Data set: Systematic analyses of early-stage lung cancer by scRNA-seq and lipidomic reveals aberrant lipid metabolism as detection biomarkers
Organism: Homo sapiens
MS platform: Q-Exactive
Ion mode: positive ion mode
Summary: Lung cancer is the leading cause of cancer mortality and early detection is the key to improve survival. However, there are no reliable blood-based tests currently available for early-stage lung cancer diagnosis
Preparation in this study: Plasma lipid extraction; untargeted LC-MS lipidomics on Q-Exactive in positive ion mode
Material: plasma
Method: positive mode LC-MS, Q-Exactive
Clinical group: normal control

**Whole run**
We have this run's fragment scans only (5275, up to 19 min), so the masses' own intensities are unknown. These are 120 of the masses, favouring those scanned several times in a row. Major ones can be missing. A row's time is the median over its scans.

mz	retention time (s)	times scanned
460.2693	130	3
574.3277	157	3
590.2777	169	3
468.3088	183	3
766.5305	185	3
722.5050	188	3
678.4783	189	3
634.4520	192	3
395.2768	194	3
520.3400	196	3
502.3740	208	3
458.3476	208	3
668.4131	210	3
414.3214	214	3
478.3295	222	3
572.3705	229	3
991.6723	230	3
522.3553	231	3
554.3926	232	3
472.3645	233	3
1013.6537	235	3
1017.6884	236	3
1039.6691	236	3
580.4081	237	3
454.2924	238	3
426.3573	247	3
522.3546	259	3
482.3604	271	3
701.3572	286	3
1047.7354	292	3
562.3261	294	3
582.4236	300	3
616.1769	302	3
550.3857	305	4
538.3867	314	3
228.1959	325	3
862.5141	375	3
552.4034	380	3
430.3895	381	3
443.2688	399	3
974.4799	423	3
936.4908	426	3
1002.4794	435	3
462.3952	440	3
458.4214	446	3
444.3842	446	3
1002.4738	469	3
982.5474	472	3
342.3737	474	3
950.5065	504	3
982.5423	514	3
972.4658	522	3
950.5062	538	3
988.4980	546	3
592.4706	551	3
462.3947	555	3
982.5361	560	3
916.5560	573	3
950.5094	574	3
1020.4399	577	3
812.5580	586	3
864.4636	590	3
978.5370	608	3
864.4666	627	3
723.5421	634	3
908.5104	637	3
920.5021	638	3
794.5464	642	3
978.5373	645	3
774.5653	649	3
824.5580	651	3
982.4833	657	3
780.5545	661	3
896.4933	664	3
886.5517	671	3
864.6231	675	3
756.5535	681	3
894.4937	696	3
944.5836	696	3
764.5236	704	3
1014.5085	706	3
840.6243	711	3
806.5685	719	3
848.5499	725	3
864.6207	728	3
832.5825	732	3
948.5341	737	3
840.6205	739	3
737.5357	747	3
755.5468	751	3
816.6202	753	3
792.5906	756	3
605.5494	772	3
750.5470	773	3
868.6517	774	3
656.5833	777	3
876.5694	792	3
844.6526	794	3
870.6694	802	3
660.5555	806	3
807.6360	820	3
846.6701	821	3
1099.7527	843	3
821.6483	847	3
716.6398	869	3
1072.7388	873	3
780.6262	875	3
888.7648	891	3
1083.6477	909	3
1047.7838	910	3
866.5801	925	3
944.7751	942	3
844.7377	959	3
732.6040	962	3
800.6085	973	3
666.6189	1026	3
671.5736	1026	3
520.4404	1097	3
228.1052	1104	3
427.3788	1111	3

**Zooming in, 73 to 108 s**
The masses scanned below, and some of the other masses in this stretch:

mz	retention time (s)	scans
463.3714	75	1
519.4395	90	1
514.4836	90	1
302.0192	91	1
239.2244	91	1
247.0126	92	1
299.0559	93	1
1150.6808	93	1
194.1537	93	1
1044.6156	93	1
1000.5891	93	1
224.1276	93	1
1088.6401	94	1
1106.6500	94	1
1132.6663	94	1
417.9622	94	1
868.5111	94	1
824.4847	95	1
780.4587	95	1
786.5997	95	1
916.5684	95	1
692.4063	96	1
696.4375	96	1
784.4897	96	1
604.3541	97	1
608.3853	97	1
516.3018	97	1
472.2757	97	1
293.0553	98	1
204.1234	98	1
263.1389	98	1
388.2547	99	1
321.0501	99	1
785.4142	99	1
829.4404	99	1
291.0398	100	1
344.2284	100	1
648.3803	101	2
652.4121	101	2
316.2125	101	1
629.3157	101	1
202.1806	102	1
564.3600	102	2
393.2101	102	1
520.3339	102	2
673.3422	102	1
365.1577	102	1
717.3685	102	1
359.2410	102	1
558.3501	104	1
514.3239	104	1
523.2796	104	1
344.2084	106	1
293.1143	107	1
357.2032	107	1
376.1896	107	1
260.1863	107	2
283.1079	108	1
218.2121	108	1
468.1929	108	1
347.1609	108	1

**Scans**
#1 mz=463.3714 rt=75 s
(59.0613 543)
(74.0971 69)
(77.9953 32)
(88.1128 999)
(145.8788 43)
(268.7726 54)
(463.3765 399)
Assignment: By mass alone: 88.1128 C5H14N+, 74.0971 C4H12N+, 59.0613 C2H7N2+. Formula candidates: C28H51N2OS+ 0.28. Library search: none.

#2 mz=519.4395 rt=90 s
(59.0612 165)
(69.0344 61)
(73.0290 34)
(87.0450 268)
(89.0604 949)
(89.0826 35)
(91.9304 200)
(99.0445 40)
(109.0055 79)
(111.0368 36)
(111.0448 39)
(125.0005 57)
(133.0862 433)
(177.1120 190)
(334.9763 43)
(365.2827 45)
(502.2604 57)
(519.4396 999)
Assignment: Ion C31H60NaO4+, likely [M+Na]+ of C31H60O4; structure open. Another ion of the same compound would help confirm this. Confidence 0.91.
Peaks: 69.0344 = C4H5O+ | 87.0450 = C4H7O2+ | 99.0445 = C5H7O2+ | 111.0448 = C6H7O2+ | 519.4396 = C31H60NaO4+ precursor

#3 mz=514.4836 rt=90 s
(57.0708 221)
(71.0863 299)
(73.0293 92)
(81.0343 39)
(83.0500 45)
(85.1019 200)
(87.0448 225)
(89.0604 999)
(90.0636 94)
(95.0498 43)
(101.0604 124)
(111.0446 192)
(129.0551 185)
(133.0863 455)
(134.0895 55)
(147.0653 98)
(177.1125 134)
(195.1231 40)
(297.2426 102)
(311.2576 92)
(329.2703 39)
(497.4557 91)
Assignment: Best ion formula, uncertain: C31H64NO4+. Confidence 0.56.
Peaks: 57.0708 = C4H9+ | 71.0863 = C5H11+ | 73.0293 = C3H5O2+ | 83.0500 = C5H7O+ | 85.1019 = C6H13+ | 87.0448 = C4H7O2+ | 95.0498 = C6H7O+ | 101.0604 = C5H9O2+ | 111.0446 = C6H7O2+ | 129.0551 = C6H9O3+ | 147.0653 = C6H11O4+ | 497.4557 = C31H61O4+ (NH3 lost)

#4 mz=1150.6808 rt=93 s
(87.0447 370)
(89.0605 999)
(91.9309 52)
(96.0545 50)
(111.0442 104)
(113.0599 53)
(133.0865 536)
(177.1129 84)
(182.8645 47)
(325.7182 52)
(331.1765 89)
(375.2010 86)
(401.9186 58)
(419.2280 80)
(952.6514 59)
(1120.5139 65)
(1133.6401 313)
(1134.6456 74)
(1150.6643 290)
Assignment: By mass alone: 89.0605 C4H9O2+, 87.0447 C4H7O2+. No confident formula. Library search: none.

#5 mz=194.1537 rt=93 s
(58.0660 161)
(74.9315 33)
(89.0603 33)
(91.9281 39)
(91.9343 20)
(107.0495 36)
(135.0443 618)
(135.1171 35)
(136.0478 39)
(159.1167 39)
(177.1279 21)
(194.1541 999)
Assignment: Ion C12H20NO+, likely [M+H]+ of C12H19NO; structure open.

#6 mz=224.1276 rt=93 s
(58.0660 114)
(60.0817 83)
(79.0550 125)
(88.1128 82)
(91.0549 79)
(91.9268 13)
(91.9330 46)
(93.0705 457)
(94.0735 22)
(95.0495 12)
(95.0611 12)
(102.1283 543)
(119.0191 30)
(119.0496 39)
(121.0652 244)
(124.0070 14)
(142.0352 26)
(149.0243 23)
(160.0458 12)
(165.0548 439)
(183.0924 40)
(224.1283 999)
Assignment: Composition C12H18NO3+; not identified further. Confidence 1.00.
Peaks: 58.0660 = C3H8N+ (C9H10O3 lost) | 60.0817 = C3H10N+ (C9H8O3 lost) | 79.0550 = C6H7+ (C6H11NO3 lost) | 88.1128 = C5H14N+ (C7H4O3 lost) | 91.0549 = C7H7+ (C5H11NO3 lost) | 93.0705 = C7H9+ (C5H9NO3 lost) | 119.0496 = C8H7O+ (C4H11NO2 lost) | 121.0652 = C8H9O+ (C4H9NO2 lost) | 165.0548 = C9H9O3+ (C3H9N lost) | 224.1283 = C12H18NO3+ precursor

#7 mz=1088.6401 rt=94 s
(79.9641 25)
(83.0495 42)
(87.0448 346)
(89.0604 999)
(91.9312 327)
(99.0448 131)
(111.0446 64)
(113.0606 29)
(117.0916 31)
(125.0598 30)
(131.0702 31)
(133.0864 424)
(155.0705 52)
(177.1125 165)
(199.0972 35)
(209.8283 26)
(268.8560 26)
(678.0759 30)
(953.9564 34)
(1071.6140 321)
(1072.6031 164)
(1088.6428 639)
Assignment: Losses from the precursor: NH3 to 1071.6140. By mass alone: 89.0604 C4H9O2+, 87.0448 C4H7O2+. No confident formula. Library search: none.

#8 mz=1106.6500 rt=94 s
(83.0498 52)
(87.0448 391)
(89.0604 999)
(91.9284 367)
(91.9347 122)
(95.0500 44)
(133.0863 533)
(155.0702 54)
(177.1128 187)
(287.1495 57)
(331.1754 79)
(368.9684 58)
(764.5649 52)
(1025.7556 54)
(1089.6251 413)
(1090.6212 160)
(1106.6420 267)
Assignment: Losses from the precursor: NH3 to 1089.6251. By mass alone: 89.0604 C4H9O2+, 87.0448 C4H7O2+. No confident formula. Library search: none.

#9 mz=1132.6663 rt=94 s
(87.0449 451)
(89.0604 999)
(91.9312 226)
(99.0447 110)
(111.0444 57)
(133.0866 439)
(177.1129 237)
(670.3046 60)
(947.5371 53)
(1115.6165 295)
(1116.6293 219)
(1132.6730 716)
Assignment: By mass alone: 89.0604 C4H9O2+, 87.0449 C4H7O2+. No confident formula. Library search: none.

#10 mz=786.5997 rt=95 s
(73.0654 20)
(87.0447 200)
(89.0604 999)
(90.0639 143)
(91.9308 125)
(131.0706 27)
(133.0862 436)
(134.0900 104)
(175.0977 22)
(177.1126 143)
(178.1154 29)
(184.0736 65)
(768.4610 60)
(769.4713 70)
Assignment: Best ion formula, uncertain: C44H85NO8P+. Confidence 0.66.
Peaks: 87.0447 = C4H7O2+ | 184.0736 = C5H15NO4P+

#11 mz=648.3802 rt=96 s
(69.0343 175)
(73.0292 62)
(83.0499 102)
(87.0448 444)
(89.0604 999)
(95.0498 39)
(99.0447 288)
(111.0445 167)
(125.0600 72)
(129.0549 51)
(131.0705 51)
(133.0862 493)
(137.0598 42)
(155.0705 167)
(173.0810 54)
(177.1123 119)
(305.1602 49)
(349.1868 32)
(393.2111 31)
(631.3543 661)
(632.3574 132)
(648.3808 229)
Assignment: Ion C28H58NO15+, likely [M+NH4]+ of C28H54O15; structure open. Confidence 0.92.
Peaks: 69.0343 = C4H5O+ | 73.0292 = C3H5O2+ | 83.0499 = C5H7O+ | 87.0448 = C4H7O2+ | 89.0604 = C4H9O2+ | 99.0447 = C5H7O2+ | 111.0445 = C6H7O2+ | 125.0600 = C7H9O2+ | 129.0549 = C6H9O3+ | 131.0705 = C6H11O3+ | 133.0862 = C6H13O3+ | 137.0598 = C8H9O2+ | 155.0705 = C8H11O3+ | 173.0810 = C8H13O4+ | 177.1123 = C8H17O4+ | 305.1602 = C14H25O7+ | 631.3543 = C28H55O15+ (NH3 lost) | 648.3808 = C28H58NO15+ precursor
Chance of each structure for C28H54O15 [M+NH4]+: OCCOCCOCCOCCOCCOCCOC1COC2C(OCCOCCOCCOCCOCCO)COC12 (in silico) (0.08) | O=C(O)CCCCC(=O)OCCOCCOCCOCCOCCOCCOCCOCCOCCOCCOCCO (0.05) | none of these (0.87)

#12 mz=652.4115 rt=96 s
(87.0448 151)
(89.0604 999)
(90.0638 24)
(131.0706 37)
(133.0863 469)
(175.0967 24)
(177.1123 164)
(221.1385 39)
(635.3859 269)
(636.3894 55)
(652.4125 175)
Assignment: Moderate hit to HO-PEG14-OH, OCCOCCOCCOCCOCCOCCOCCOCCOCCOCCOCCOCCOCCOCCO; C28H58O15 as [M+NH4]+. The formula is firmer than the structure.
Peaks: 87.0448 = C4H7O2+ | 89.0604 = C4H9O2+ | 131.0706 = C6H11O3+ | 133.0863 = C6H13O3+ | 175.0967 = C8H15O4+ | 177.1123 = C8H17O4+ | 221.1385 = C10H21O5+ | 635.3859 = C28H59O15+ (NH3 lost) | 652.4125 = C28H62NO15+ precursor

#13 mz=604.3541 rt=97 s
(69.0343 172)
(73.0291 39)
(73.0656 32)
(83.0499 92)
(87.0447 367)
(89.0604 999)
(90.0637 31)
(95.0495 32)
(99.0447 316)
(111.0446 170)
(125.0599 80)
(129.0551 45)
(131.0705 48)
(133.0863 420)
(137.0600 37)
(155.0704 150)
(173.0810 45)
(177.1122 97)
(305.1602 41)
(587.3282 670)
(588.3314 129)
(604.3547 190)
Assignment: Ion C26H54NO14+, likely [M+NH4]+ of C26H50O14; structure open. Confidence 0.96.
Peaks: 69.0343 = C4H5O+ | 83.0499 = C5H7O+ | 87.0447 = C4H7O2+ | 89.0604 = C4H9O2+ | 99.0447 = C5H7O2+ | 111.0446 = C6H7O2+ | 125.0599 = C7H9O2+ | 129.0551 = C6H9O3+ | 131.0705 = C6H11O3+ | 133.0863 = C6H13O3+ | 155.0704 = C8H11O3+ | 173.0810 = C8H13O4+ | 177.1122 = C8H17O4+ | 305.1602 = C14H25O7+ | 587.3282 = C26H51O14+ (NH3 lost) | 604.3547 = C26H54NO14+ precursor

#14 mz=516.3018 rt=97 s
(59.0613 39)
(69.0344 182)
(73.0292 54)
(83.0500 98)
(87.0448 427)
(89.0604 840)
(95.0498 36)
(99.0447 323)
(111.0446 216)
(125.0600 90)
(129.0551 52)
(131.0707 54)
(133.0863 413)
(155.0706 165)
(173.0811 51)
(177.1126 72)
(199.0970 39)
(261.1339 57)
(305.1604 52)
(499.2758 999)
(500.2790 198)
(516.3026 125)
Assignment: Ion C22H46NO12+, likely [M+NH4]+ of C22H42O12; structure open. Confidence 0.91.
Peaks: 69.0344 = C4H5O+ | 73.0292 = C3H5O2+ | 83.0500 = C5H7O+ | 87.0448 = C4H7O2+ | 89.0604 = C4H9O2+ | 99.0447 = C5H7O2+ | 111.0446 = C6H7O2+ | 125.0600 = C7H9O2+ | 129.0551 = C6H9O3+ | 131.0707 = C6H11O3+ | 133.0863 = C6H13O3+ | 155.0706 = C8H11O3+ | 173.0811 = C8H13O4+ | 177.1126 = C8H17O4+ | 261.1339 = C12H21O6+ | 499.2758 = C22H43O12+ (NH3 lost) | 516.3026 = C22H46NO12+ precursor
Chance of each structure for C22H42O12 [M+NH4]+: OCCOCCOCCOCCOC1COC2C(OCCOCCOCCOCCO)COC12 (0.35) | O=C(CCCCC(=O)OCCOCCOCCOCCO)OCCOCCOCCOCCO (0.16) | none of these (0.49)

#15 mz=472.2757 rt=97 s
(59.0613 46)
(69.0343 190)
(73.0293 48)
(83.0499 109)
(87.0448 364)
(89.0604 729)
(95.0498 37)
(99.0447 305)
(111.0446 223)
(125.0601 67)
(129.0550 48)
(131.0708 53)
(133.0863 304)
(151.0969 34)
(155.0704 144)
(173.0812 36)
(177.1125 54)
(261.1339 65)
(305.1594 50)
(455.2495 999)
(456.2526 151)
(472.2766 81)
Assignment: Ion C20H42NO11+, likely [M+NH4]+ of C20H38O11; structure open. Confidence 0.90.
Peaks: 69.0343 = C4H5O+ | 73.0293 = C3H5O2+ | 83.0499 = C5H7O+ | 87.0448 = C4H7O2+ | 89.0604 = C4H9O2+ | 99.0447 = C5H7O2+ | 111.0446 = C6H7O2+ | 125.0601 = C7H9O2+ | 129.0550 = C6H9O3+ | 131.0708 = C6H11O3+ | 133.0863 = C6H13O3+ | 155.0704 = C8H11O3+ | 177.1125 = C8H17O4+ | 455.2495 = C20H39O11+ (NH3 lost) | 472.2766 = C20H42NO11+ precursor
Chance of each structure for C20H38O11 [M+NH4]+: OCCOCCOCCOCCOC=COC=COCCOCCOCCOCCO (in silico) (0.06) | OCCOCCOCCOCCOC1COC2C(OCCOCCOCCO)COC12 (in silico) (0.04) | none of these (0.90)

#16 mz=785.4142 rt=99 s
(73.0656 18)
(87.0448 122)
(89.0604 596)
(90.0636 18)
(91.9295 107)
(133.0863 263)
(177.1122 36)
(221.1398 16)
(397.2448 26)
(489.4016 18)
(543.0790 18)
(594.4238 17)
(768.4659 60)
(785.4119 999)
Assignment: By mass alone: 89.0604 C4H9O2+, 87.0448 C4H7O2+. No confident formula. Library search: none.

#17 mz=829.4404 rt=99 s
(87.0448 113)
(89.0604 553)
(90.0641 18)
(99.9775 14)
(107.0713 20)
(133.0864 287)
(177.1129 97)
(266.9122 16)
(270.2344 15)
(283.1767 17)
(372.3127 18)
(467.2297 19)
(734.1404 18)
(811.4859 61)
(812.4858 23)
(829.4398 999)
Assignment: By mass alone: 89.0604 C4H9O2+, 87.0448 C4H7O2+. No confident formula. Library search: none.

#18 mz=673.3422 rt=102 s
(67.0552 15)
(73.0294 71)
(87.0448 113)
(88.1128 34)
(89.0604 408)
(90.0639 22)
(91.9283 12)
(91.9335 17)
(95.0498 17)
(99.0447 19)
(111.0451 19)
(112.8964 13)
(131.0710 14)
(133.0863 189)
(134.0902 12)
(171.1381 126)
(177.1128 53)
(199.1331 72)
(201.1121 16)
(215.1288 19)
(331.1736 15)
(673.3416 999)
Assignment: Appears at about the same time as scan 12, and together they fit one molecule, C28H58O15, as [M+NH4]+ there and [M+K]+ here. Tentatively HO-PEG14-OH, OCCOCCOCCOCCOCCOCCOCCOCCOCCOCCOCCOCCOCCOCCO (C28H58O15, [M+K]+). Another ion of the same compound would help confirm this. Confidence 0.58.
Peaks: 73.0294 = C3H5O2+ | 87.0448 = C4H7O2+ | 89.0604 = C4H9O2+ | 95.0498 = C6H7O+ | 99.0447 = C5H7O2+ | 111.0451 = C6H7O2+ | 133.0863 = C6H13O3+ | 171.1381 = C10H19O2+ | 177.1128 = C8H17O4+ | 199.1331 = C11H19O3+ | 201.1121 = C10H17O4+ | 215.1288 = C11H19O4+ | 673.3416 = C28H58KO15+ precursor

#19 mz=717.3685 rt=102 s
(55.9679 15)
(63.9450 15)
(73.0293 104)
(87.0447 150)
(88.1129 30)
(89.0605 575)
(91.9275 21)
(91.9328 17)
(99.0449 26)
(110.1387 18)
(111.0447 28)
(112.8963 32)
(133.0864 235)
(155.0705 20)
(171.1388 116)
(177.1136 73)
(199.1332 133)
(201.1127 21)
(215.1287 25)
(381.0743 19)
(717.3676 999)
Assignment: By mass alone: 89.0605 C4H9O2+, 88.1129 C5H14N+, 87.0447 C4H7O2+, 73.0293 C3H5O2+. Formula candidates: C35H57O15+ 0.25. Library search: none.

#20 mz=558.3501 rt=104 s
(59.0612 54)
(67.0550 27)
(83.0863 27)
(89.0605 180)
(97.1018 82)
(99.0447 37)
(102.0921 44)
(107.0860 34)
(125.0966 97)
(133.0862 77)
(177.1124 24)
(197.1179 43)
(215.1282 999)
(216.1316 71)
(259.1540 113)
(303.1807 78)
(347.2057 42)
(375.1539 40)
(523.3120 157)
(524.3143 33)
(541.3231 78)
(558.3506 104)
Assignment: Ion C25H52NO12+, likely [M+NH4]+ of C25H48O12; structure open. Confidence 0.98.
Peaks: 89.0605 = C4H9O2+ | 97.1018 = C7H13+ | 125.0966 = C8H13O+ | 133.0862 = C6H13O3+ | 197.1179 = C11H17O3+ | 215.1282 = C11H19O4+ | 259.1540 = C13H23O5+ | 303.1807 = C15H27O6+ | 375.1539 = C13H27O12+ (C12H25N lost) | 523.3120 = C25H47O11+ (H2O + NH3 lost) | 541.3231 = C25H49O12+ (NH3 lost) | 558.3506 = C25H52NO12+ precursor
Chance of each structure for C25H48O12 [M+NH4]+: O=C(O)CCCCCCCC(=O)OCCOCCOCCOCCOCCOCCOCCOCCO (in silico) (0.13) | O=C(CCCCCCCC(=O)OCCOCCOCCOCCO)OCCOCCOCCOCCO (in silico) (0.09) | none of these (0.78)

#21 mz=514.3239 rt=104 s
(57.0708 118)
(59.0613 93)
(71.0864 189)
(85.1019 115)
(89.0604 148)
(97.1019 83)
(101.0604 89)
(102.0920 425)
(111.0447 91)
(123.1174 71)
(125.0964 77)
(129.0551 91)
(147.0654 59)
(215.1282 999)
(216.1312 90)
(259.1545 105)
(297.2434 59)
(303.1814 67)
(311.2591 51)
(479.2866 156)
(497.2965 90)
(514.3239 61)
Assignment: Losses from the precursor: H2O + NH3 to 479.2866. By mass alone: 123.1174 C9H15+, 97.1019 C7H13+, 89.0604 C4H9O2+, 85.1019 C6H13+, 71.0864 C5H11+, 59.0613 C2H7N2+, 57.0708 C4H9+. Formula candidates: C24H44N5O7+ 0.39. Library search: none.

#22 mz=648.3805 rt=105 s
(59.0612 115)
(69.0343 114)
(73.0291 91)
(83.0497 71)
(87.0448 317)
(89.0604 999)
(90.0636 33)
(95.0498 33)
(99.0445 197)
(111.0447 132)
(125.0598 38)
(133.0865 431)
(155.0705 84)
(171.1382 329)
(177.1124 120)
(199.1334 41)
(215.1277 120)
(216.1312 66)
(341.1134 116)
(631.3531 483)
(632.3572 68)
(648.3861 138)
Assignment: Ion C28H58NO15+, likely [M+NH4]+ of C28H54O15; structure open. This scan alone may not settle the call. Confidence 0.70.
Peaks: 69.0343 = C4H5O+ | 73.0291 = C3H5O2+ | 83.0497 = C5H7O+ | 87.0448 = C4H7O2+ | 89.0604 = C4H9O2+ | 99.0445 = C5H7O2+ | 111.0447 = C6H7O2+ | 133.0865 = C6H13O3+ | 155.0705 = C8H11O3+ | 171.1382 = C10H19O2+ | 177.1124 = C8H17O4+ | 199.1334 = C11H19O3+ | 215.1277 = C11H19O4+ | 341.1134 = C15H19NO8+• | 631.3531 = C28H55O15+ (NH3 lost) | 648.3861 = C28H58NO15+ precursor
Chance of each structure for C28H54O15 [M+NH4]+: O=C(O)CCCCC(=O)OCCOCCOCCOCCOCCOCCOCCOCCOCCOCCOCCO (0.08) | O=C(CCCCC(=O)OCCOCCOCCOCCOCCOCCO)OCCOCCOCCOCCOCCO (in silico) (0.03) | OCCOCCOCCOCCOCCOCCOC1COC2C(OCCOCCOCCOCCOCCO)COC12 (in silico) (0.03) | none of these (0.86)

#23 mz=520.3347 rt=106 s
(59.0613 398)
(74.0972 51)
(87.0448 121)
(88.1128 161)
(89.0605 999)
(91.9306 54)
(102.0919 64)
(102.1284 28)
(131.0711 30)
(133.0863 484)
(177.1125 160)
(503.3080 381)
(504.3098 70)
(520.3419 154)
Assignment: [M+NH4]+ of C22H46O12, probably undecaethylene glycol, OCCOCCOCCOCCOCCOCCOCCOCCOCCOCCOCCO. Confidence 0.75.
Peaks: 87.0448 = C4H7O2+ | 89.0605 = C4H9O2+ (*CCOCCO) | 133.0863 = C6H13O3+ (*CCOCCOCCO) | 177.1125 = C8H17O4+ (*CCOCCOCCOCCO) | 503.3080 = C22H47O12+ (NH3 lost) | 520.3419 = C22H50NO12+ precursor
Chance of each structure for C22H46O12 [M+NH4]+: undecaethylene glycol, OCCOCCOCCOCCOCCOCCOCCOCCOCCOCCOCCO (0.75) | none of these (0.25)

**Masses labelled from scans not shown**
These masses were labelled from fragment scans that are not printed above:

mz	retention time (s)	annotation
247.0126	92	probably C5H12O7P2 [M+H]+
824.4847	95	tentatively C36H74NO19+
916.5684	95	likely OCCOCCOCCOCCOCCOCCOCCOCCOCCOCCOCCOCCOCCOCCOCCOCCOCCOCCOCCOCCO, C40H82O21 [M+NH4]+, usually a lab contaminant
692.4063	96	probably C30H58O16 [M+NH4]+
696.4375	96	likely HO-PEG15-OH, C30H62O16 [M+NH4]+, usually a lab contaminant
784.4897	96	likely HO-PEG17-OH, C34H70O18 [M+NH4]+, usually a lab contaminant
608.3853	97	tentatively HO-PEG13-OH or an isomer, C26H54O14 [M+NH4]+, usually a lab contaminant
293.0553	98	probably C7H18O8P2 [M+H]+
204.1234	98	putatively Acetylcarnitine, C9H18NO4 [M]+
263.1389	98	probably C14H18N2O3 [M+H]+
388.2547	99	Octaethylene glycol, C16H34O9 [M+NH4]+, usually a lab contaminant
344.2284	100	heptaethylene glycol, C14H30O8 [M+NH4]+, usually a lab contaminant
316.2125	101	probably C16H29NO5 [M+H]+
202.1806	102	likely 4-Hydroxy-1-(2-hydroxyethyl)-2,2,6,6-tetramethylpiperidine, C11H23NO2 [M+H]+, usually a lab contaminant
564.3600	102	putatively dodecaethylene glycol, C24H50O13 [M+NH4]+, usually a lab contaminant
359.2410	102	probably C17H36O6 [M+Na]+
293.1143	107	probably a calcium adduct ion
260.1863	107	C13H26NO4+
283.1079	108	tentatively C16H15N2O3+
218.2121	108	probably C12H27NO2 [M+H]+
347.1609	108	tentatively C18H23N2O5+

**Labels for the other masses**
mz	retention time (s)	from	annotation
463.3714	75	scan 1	unknown
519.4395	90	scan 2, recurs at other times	probably C31H60O4 [M+Na]+ (perhaps background, or a peak's tail)
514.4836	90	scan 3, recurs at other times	tentatively C31H64NO4+ (perhaps background, or a peak's tail)
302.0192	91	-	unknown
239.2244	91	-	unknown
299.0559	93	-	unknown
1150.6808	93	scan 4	unknown
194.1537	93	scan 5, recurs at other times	probably C12H19NO [M+H]+ (perhaps background, or a peak's tail)
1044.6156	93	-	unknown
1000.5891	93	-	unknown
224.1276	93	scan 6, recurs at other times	C12H18NO3+ (perhaps background, or a peak's tail)
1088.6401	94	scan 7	unknown
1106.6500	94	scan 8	unknown
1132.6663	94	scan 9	unknown
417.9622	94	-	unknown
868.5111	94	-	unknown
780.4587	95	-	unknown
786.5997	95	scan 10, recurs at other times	tentatively C44H85NO8P+ (perhaps background, or a peak's tail)
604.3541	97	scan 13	probably C26H50O14 [M+NH4]+
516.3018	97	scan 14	probably C22H42O12 [M+NH4]+
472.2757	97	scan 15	probably C20H38O11 [M+NH4]+
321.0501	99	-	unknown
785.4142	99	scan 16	unknown
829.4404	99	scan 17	unknown
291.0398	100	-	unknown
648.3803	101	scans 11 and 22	probably C28H54O15 [M+NH4]+
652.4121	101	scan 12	tentatively HO-PEG14-OH or an isomer, C28H58O15 [M+NH4]+, usually a lab contaminant
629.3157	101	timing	probably [M+K]+ of the molecule that gives 608.3853 (tentatively HO-PEG13-OH or an isomer), usually a lab contaminant
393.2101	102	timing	probably [M+Na]+ of the molecule that gives 388.2547 (Octaethylene glycol), usually a lab contaminant
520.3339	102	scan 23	likely undecaethylene glycol, C22H46O12 [M+NH4]+, usually a lab contaminant
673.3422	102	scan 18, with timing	probably [M+K]+ of the molecule that gives 652.4121 (tentatively HO-PEG14-OH or an isomer), usually a lab contaminant
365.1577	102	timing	probably [M+K]+ of the molecule that gives 344.2284 (heptaethylene glycol), usually a lab contaminant
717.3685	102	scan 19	unknown
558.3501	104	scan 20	probably C25H48O12 [M+NH4]+
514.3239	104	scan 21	unknown
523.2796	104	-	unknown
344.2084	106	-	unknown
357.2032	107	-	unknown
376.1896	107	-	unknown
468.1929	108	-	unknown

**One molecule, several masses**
- At 97 s, 2 masses probably come from one molecule, tentatively HO-PEG13-OH or an isomer (C26H54O14), usually a lab contaminant: 608.3853 [M+NH4]+ and 629.3157 [M+K]+.
- At 99 s, 2 masses probably come from one molecule, Octaethylene glycol (C16H34O9), usually a lab contaminant: 388.2547 [M+NH4]+ and 393.2101 [M+Na]+.
- At 100 s, 2 masses probably come from one molecule, heptaethylene glycol (C14H30O8), usually a lab contaminant: 344.2284 [M+NH4]+ and 365.1577 [M+K]+.
- At 101 s, 2 masses probably come from one molecule, tentatively HO-PEG14-OH or an isomer (C28H58O15), usually a lab contaminant: 652.4121 [M+NH4]+ and 673.3422 [M+K]+.